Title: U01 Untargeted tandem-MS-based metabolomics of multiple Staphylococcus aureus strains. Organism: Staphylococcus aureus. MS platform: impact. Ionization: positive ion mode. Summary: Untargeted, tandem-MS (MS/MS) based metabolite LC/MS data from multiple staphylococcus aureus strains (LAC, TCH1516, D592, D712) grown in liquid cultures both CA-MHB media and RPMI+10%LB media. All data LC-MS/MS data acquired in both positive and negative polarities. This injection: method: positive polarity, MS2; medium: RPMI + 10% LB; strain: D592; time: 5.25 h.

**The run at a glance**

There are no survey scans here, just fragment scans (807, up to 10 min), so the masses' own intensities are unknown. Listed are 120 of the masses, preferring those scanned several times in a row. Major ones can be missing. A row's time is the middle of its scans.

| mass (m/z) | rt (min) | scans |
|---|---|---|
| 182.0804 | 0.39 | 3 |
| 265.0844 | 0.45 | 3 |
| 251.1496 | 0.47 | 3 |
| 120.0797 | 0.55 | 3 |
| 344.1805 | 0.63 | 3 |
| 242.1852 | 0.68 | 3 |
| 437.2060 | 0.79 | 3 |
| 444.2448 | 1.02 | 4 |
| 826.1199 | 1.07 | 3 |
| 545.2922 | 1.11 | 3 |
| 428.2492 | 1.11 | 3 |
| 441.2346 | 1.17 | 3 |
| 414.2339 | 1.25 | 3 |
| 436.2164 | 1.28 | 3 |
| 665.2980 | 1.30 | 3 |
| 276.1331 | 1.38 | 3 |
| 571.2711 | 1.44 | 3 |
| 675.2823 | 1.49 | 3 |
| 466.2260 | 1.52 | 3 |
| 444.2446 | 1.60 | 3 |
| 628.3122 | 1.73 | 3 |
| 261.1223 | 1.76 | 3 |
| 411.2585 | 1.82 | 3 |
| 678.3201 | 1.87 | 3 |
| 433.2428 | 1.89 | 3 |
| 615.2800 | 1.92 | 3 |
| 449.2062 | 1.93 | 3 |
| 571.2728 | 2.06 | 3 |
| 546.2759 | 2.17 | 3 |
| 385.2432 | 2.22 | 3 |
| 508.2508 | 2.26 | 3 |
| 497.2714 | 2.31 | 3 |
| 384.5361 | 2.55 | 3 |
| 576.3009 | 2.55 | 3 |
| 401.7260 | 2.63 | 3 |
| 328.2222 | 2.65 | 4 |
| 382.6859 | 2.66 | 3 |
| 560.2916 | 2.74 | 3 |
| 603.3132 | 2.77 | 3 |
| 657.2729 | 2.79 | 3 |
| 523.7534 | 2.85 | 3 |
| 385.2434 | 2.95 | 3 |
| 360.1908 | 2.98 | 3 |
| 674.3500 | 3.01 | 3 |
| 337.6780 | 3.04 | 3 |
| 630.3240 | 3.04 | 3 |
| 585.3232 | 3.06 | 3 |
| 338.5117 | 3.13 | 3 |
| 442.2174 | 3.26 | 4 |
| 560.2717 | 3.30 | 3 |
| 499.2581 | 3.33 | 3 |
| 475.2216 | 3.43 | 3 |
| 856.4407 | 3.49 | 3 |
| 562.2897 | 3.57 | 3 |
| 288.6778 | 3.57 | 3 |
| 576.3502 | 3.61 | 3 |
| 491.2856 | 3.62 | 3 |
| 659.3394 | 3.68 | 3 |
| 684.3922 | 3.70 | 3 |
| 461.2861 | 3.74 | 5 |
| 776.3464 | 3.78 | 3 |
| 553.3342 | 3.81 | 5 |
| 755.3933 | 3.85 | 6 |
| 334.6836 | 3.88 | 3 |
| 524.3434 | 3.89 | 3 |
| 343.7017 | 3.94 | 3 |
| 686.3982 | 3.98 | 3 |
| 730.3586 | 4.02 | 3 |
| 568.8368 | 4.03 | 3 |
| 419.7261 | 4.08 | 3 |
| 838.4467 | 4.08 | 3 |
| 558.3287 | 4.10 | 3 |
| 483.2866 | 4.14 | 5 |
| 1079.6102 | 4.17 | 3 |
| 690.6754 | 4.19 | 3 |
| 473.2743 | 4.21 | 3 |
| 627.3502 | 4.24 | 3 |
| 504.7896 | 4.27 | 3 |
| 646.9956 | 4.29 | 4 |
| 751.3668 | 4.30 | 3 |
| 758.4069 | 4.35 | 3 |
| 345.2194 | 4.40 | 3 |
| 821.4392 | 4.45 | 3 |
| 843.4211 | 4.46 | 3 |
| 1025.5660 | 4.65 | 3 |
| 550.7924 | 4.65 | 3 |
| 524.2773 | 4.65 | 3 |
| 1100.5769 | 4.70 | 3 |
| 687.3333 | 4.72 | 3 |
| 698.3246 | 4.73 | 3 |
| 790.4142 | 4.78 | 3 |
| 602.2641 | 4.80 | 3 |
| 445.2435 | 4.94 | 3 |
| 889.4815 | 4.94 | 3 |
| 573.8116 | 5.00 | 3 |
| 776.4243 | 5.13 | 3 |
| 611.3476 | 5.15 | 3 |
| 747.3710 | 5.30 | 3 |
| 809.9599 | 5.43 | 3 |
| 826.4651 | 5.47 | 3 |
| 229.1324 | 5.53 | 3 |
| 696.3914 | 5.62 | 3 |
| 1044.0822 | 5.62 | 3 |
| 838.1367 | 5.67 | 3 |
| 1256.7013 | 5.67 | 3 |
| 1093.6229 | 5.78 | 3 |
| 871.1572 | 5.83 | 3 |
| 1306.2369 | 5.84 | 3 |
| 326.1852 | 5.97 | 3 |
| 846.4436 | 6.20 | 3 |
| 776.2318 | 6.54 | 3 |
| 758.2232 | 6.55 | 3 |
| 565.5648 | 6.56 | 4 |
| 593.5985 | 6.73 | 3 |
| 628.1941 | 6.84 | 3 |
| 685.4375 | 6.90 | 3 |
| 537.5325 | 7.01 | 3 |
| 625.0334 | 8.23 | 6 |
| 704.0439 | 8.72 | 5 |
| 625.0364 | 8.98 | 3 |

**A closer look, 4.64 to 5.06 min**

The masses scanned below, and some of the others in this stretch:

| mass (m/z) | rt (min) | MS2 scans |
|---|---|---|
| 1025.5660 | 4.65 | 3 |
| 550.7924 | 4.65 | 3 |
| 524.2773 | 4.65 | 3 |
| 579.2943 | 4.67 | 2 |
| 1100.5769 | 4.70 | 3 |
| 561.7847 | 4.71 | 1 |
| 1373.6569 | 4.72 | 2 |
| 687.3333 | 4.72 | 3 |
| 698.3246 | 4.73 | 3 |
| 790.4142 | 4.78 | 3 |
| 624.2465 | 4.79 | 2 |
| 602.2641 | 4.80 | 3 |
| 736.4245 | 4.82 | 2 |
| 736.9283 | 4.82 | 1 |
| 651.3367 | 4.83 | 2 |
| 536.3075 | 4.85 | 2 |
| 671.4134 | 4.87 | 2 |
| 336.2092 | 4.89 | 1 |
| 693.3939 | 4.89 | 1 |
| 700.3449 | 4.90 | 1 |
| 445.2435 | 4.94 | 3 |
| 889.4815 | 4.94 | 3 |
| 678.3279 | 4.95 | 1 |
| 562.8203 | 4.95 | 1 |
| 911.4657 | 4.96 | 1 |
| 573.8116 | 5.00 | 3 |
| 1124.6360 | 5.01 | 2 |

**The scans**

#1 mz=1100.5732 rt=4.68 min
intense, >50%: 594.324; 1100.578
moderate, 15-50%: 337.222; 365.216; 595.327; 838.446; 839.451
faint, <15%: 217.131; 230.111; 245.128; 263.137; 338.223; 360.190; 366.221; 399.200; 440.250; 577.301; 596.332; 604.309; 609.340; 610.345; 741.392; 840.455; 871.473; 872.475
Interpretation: Composition C55H78N11O13+; not identified further. Estimated probability 0.93. Class: Carboxylic acids and derivatives.
Peak assignments:
  245.128: C14H17N2O2+
  1100.578: precursor

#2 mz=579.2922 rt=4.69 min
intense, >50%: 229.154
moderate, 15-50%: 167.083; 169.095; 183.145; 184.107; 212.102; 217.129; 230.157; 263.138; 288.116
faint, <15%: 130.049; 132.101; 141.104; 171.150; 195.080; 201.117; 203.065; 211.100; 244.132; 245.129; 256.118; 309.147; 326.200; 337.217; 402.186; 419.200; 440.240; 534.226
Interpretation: Tentative composition C30H39N6O6+. The call may need more than this one scan. Estimated probability 0.65.
Peak assignments:
  130.049: C5H8NO3+
  132.101: C6H14NO2+
  184.107: C8H14N3O2+
  195.080: C14H11O+
  203.065: C7H11N2O5+
  212.102: C9H14N3O3+
  217.129: C8H17N4O3+
  229.154: C11H21N2O3+
  244.132: C15H18NO2+
  245.129: C14H17N2O2+
  263.138: C14H19N2O3+
  288.116: C11H18N3O6+
  326.200: C11H28N5O6+
  419.200: C19H27N6O5+

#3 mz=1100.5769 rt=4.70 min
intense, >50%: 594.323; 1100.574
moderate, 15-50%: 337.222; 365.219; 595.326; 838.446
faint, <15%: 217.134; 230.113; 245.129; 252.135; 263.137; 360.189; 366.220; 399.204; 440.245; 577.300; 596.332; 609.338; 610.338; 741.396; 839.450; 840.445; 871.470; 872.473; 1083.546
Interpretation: Composition C55H78N11O13+; not identified further. Estimated probability 0.98. Class: Carboxylic acids and derivatives.
Peak assignments:
  217.134: C13H17N2O+
  1100.574: precursor

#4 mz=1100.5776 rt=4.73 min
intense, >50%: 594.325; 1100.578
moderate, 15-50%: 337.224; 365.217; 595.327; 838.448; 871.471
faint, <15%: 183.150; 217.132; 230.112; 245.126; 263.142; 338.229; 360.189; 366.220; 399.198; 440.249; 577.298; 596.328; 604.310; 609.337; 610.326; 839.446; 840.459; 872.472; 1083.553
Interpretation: Composition C55H78N11O13+; not identified further. Estimated probability 0.98. Class: Carboxylic acids and derivatives.
Peak assignments:
  217.132: C13H17N2O+
  1083.553: C55H75N10O13+ (loss of NH3)
  1100.578: precursor

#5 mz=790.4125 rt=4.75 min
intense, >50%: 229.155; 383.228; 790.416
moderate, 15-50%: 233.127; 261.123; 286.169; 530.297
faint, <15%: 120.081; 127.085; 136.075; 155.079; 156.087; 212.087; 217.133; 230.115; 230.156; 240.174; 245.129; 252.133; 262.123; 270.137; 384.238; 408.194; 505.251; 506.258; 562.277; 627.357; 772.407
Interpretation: Likely CCC(C)C(NC(=O)C1CCCN1C(=O)CNC(=O)C1CCCN1C(=O)C(Cc1ccccc1)NC(=O)C1CCCN1C(=O)C(N)Cc1ccc(O)cc1)C(=O)O or a close isomer (C41H55N7O9, [M+H]+). Estimated probability 0.70.
Peak assignments:
  120.081: C8H10N+
  127.085: C6H11N2O+
  136.075: C8H10NO+
  156.087: C5H10N5O+
  217.133: C13H17N2O+
  229.155: C11H21N2O3+
  233.127: C13H17N2O2+
  240.174: C17H22N+
  245.129: C14H17N2O2+
  252.133: C12H18N3O3+
  261.123: C14H17N2O3+
  270.137: C7H20N5O6+
  286.169: C8H24N5O6+
  790.416: precursor

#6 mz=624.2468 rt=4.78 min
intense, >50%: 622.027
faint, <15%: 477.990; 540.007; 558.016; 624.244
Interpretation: Composition C29H39N5NaO7S+; not identified further. Another ion of the same compound would help confirm this. Some main peaks are unassigned, so the spectrum may be mixed.

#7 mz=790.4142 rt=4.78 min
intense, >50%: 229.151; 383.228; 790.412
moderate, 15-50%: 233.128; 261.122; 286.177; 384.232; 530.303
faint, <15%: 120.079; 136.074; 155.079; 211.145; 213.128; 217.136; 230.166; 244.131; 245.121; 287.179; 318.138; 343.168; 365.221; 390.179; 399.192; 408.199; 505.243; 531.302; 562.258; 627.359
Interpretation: Tentatively CCC(C)C(NC(=O)C1CCCN1C(=O)CNC(=O)C1CCCN1C(=O)C(Cc1ccccc1)NC(=O)C1CCCN1C(=O)C(N)Cc1ccc(O)cc1)C(=O)O or a related isomer (C41H55N7O9, [M+H]+). Estimated probability 0.69.
Peak assignments:
  120.079: C8H10N+
  136.074: C8H10NO+
  211.145: C11H19N2O2+
  233.128: C13H17N2O2+
  261.122: C14H17N2O3+
  365.221: C23H29N2O2+
  390.179: C23H24N3O3+
  562.258: C25H36N7O8+
  790.412: precursor

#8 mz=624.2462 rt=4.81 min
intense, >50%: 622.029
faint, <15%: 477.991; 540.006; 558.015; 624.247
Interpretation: Composition C29H39N5NaO7S+; not identified further. Another ion of the same compound would help confirm this. Some main peaks are unassigned, so the spectrum may be mixed.

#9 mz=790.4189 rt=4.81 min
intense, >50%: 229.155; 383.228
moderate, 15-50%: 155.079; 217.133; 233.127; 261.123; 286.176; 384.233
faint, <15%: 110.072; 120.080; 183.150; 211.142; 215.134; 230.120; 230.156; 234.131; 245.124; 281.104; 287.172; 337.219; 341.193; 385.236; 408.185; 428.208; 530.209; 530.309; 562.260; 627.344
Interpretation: Tentatively CCC(C)C(NC(=O)C1CCCN1C(=O)CNC(=O)C1CCCN1C(=O)C(Cc1ccccc1)NC(=O)C1CCCN1C(=O)C(N)Cc1ccc(O)cc1)C(=O)O or a related isomer (C41H55N7O9, [M+H]+). Estimated probability 0.60.
Peak assignments:
  110.072: C5H8N3+
  120.080: C8H10N+
  217.133: C13H17N2O+
  229.155: C11H21N2O3+
  233.127: C13H17N2O2+
  245.124: C9H17N4O4+
  261.123: C14H17N2O3+

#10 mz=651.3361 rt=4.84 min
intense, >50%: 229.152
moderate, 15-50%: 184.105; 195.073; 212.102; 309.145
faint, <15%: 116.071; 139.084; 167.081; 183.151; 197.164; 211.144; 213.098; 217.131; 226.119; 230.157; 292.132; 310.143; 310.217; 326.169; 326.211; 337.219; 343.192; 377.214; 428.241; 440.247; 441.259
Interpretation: C30H47N6O10+; most likely C30H46N6O10 as [M+H]+. No structure assigned. A better scan would help confirm this. Estimated probability 0.91.
Peak assignments:
  167.081: C8H11N2O2+
  211.144: C11H19N2O2+
  212.102: C9H14N3O3+
  213.098: C8H13N4O3+
  229.152: C11H21N2O3+
  310.143: C19H20NO3+
  326.169: C15H24N3O5+
  326.211: C21H28NO2+

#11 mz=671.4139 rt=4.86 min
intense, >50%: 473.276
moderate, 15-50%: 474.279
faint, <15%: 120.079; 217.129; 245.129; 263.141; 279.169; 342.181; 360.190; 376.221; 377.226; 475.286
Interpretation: Tentatively CC(C)CC(NC(=O)C(Cc1ccccc1)NC(=O)C1CCCN1C(=O)C1CCCN1C(=O)C(NC(=O)C(N)C(C)C)C(C)C)C(=O)O or a related isomer (C35H54N6O7, [M+H]+). Estimated probability 0.58. Class: Polypeptides.
Peak assignments:
  120.079: C8H10N+
  217.129: C8H17N4O3+
  245.129: C14H17N2O2+
  279.169: C15H23N2O3+
  360.190: C19H26N3O4+
  376.221: C20H30N3O4+
  473.276: C25H37N4O5+

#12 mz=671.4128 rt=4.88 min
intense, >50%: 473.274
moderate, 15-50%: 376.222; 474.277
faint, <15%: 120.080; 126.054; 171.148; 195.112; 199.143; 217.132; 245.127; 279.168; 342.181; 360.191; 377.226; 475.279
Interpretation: Tentatively CC(C)CC(NC(=O)C(Cc1ccccc1)NC(=O)C1CCCN1C(=O)C1CCCN1C(=O)C(NC(=O)C(N)C(C)C)C(C)C)C(=O)O or a related isomer (C35H54N6O7, [M+H]+). Estimated probability 0.58. Class: Polypeptides.
Peak assignments:
  120.080: C8H10N+
  199.143: C10H19N2O2+
  217.132: C13H17N2O+
  245.127: C14H17N2O2+
  279.168: C15H23N2O3+
  360.191: C19H26N3O4+
  473.274: C25H37N4O5+

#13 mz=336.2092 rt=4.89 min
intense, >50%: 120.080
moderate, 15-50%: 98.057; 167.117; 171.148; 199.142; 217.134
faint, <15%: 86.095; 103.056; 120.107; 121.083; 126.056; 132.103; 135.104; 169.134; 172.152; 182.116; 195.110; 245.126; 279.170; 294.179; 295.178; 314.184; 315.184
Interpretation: Small ions: 169.134 C9H17N2O+, 132.103 C6H14NO2+, 126.056 C6H8NO2+. Candidate ion formulas, none certain: C18H30N3OS+, score 0.08.

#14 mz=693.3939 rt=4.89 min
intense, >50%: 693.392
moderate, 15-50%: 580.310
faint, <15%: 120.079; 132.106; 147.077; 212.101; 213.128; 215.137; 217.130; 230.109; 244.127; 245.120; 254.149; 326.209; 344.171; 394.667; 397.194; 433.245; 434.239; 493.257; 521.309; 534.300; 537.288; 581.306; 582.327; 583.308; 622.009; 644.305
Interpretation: Appears at about the same time as scan 11, and the two masses fit one molecule, C35H54N6O7, as [M+H]+ there and [M+Na]+ here. That would make the ion C35H54N6NaO7+.
Peak assignments:
  120.079: C8H10N+
  693.392: precursor

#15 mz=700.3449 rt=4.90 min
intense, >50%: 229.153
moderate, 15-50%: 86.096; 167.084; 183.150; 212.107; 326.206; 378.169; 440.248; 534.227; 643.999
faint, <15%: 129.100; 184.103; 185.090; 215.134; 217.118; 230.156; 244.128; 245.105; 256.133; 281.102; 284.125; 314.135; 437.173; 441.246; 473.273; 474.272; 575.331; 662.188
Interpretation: Small ions: 86.096 C5H12N+.

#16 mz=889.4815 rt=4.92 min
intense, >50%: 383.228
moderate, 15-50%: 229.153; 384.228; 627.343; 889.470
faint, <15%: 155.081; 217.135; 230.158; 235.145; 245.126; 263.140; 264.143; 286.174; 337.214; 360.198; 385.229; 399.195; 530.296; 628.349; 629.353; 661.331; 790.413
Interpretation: Tentatively CCC(C)C(NC(=O)C1CCCN1C(=O)CNC(=O)C1CCCN1C(=O)C(Cc1ccccc1)NC(=O)C1CCCN1C(=O)C(Cc1ccc(O)cc1)NC(=O)C(N)C(C)C)C(=O)O or a related isomer (C46H64N8O10, [M+H]+). Estimated probability 0.51. Class: Carboxylic acids and derivatives.
Chance of each structure for C46H64N8O10 [M+H]+:
  CCC(C)C(NC(=O)C1CCCN1C(=O)CNC(=O)C1CCCN1C(=O)C(Cc1ccccc1)NC(=O)C1CCCN1C(=O)C(Cc1ccc(O)cc1)NC(=O)C(N)C(C)C)C(=O)O, p=0.38
  other, p=0.62
Peak assignments:
  155.081: C7H11N2O2+
  229.153: C11H21N2O3+
  889.470: precursor

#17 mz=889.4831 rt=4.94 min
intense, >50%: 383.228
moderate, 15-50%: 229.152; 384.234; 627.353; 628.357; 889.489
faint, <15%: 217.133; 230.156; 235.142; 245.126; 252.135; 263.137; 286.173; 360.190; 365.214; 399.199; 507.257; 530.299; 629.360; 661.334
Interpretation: Tentatively CCC(C)C(NC(=O)C1CCCN1C(=O)CNC(=O)C1CCCN1C(=O)C(Cc1ccccc1)NC(=O)C1CCCN1C(=O)C(Cc1ccc(O)cc1)NC(=O)C(N)C(C)C)C(=O)O or a related isomer (C46H64N8O10, [M+H]+). Estimated probability 0.51. Class: Carboxylic acids and derivatives.
Chance of each structure for C46H64N8O10 [M+H]+:
  CCC(C)C(NC(=O)C1CCCN1C(=O)CNC(=O)C1CCCN1C(=O)C(Cc1ccccc1)NC(=O)C1CCCN1C(=O)C(Cc1ccc(O)cc1)NC(=O)C(N)C(C)C)C(=O)O, p=0.38
  other, p=0.62
Peak assignments:
  217.133: C13H17N2O+
  235.142: C13H19N2O2+

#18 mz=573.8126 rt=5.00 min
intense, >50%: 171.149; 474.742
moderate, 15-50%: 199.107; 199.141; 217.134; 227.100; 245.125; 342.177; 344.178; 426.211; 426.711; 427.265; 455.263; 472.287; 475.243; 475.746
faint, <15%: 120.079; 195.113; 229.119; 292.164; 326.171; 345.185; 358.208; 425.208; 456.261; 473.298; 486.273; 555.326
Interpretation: Unknown.

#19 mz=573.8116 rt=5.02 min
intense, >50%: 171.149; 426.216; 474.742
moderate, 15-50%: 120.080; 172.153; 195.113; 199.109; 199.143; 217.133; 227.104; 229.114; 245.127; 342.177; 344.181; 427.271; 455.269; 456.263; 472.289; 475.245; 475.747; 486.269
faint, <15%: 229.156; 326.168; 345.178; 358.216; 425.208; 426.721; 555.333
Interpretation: Small ions: 120.080 C8H10N+.

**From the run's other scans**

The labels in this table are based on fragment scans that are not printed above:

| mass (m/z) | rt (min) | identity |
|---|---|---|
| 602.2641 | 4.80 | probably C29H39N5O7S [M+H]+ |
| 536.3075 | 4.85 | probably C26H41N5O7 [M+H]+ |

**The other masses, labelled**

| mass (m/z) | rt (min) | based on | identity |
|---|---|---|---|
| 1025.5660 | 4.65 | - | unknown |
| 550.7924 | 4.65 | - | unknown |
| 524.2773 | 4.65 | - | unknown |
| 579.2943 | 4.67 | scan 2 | tentatively C30H39N6O6+ |
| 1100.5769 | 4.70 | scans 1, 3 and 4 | C55H78N11O13+ |
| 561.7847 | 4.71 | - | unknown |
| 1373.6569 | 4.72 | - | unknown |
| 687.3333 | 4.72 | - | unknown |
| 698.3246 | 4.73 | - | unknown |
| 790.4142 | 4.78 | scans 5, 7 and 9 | likely CCC(C)C(NC(=O)C1CCCN1C(=O)CNC(=O)C1CCCN1C(=O)C(Cc1ccccc1)NC(=O)C1CCCN1C(=O)C(N)Cc1ccc(O)cc1)C(=O)O or an isomer, C41H55N7O9 [M+H]+ |
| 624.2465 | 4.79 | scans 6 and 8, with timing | probably [M+Na]+ of the molecule that gives 602.2641 (C29H39N5O7S) |
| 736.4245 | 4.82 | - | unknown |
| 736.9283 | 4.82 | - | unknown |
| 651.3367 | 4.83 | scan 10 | probably C30H46N6O10 [M+H]+ |
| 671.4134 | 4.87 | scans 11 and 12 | tentatively CC(C)CC(NC(=O)C(Cc1ccccc1)NC(=O)C1CCCN1C(=O)C1CCCN1C(=O)C(NC(=O)C(N)C(C)C)C(C)C)C(=O)O or an isomer, C35H54N6O7 [M+H]+ |
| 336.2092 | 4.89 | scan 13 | unknown |
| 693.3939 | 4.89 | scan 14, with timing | probably [M+Na]+ of the molecule that gives 671.4134 (C35H54N6O7) |
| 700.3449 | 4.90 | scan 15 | unknown |
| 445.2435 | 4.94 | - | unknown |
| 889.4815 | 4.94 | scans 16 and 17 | tentatively CCC(C)C(NC(=O)C1CCCN1C(=O)CNC(=O)C1CCCN1C(=O)C(Cc1ccccc1)NC(=O)C1CCCN1C(=O)C(Cc1ccc(O)cc1)NC(=O)C(N)C(C)C)C(=O)O or an isomer, C46H64N8O10 [M+H]+ |
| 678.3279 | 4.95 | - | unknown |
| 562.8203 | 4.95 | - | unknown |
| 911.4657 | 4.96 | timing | probably [M+Na]+ of the molecule that gives 889.4815 (C46H64N8O10) |
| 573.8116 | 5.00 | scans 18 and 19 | unknown |
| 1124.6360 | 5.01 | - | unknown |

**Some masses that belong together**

- At 4.80 min, 2 masses probably come from one molecule, C29H39N5O7S: 602.2641 [M+H]+ and 624.2465 [M+Na]+.
- At 4.87 min, 2 masses probably come from one molecule, tentatively CC(C)CC(NC(=O)C(Cc1ccccc1)NC(=O)C1CCCN1C(=O)C1CCCN1C(=O)C(NC(=O)C(N)C(C)C)C(C)C)C(=O)O or an isomer (C35H54N6O7): 671.4134 [M+H]+ and 693.3939 [M+Na]+.
- At 4.94 min, 2 masses probably come from one molecule, tentatively CCC(C)C(NC(=O)C1CCCN1C(=O)CNC(=O)C1CCCN1C(=O)C(Cc1ccccc1)NC(=O)C1CCCN1C(=O)C(Cc1ccc(O)cc1)NC(=O)C(N)C(C)C)C(=O)O or an isomer (C46H64N8O10): 889.4815 [M+H]+ and 911.4657 [M+Na]+.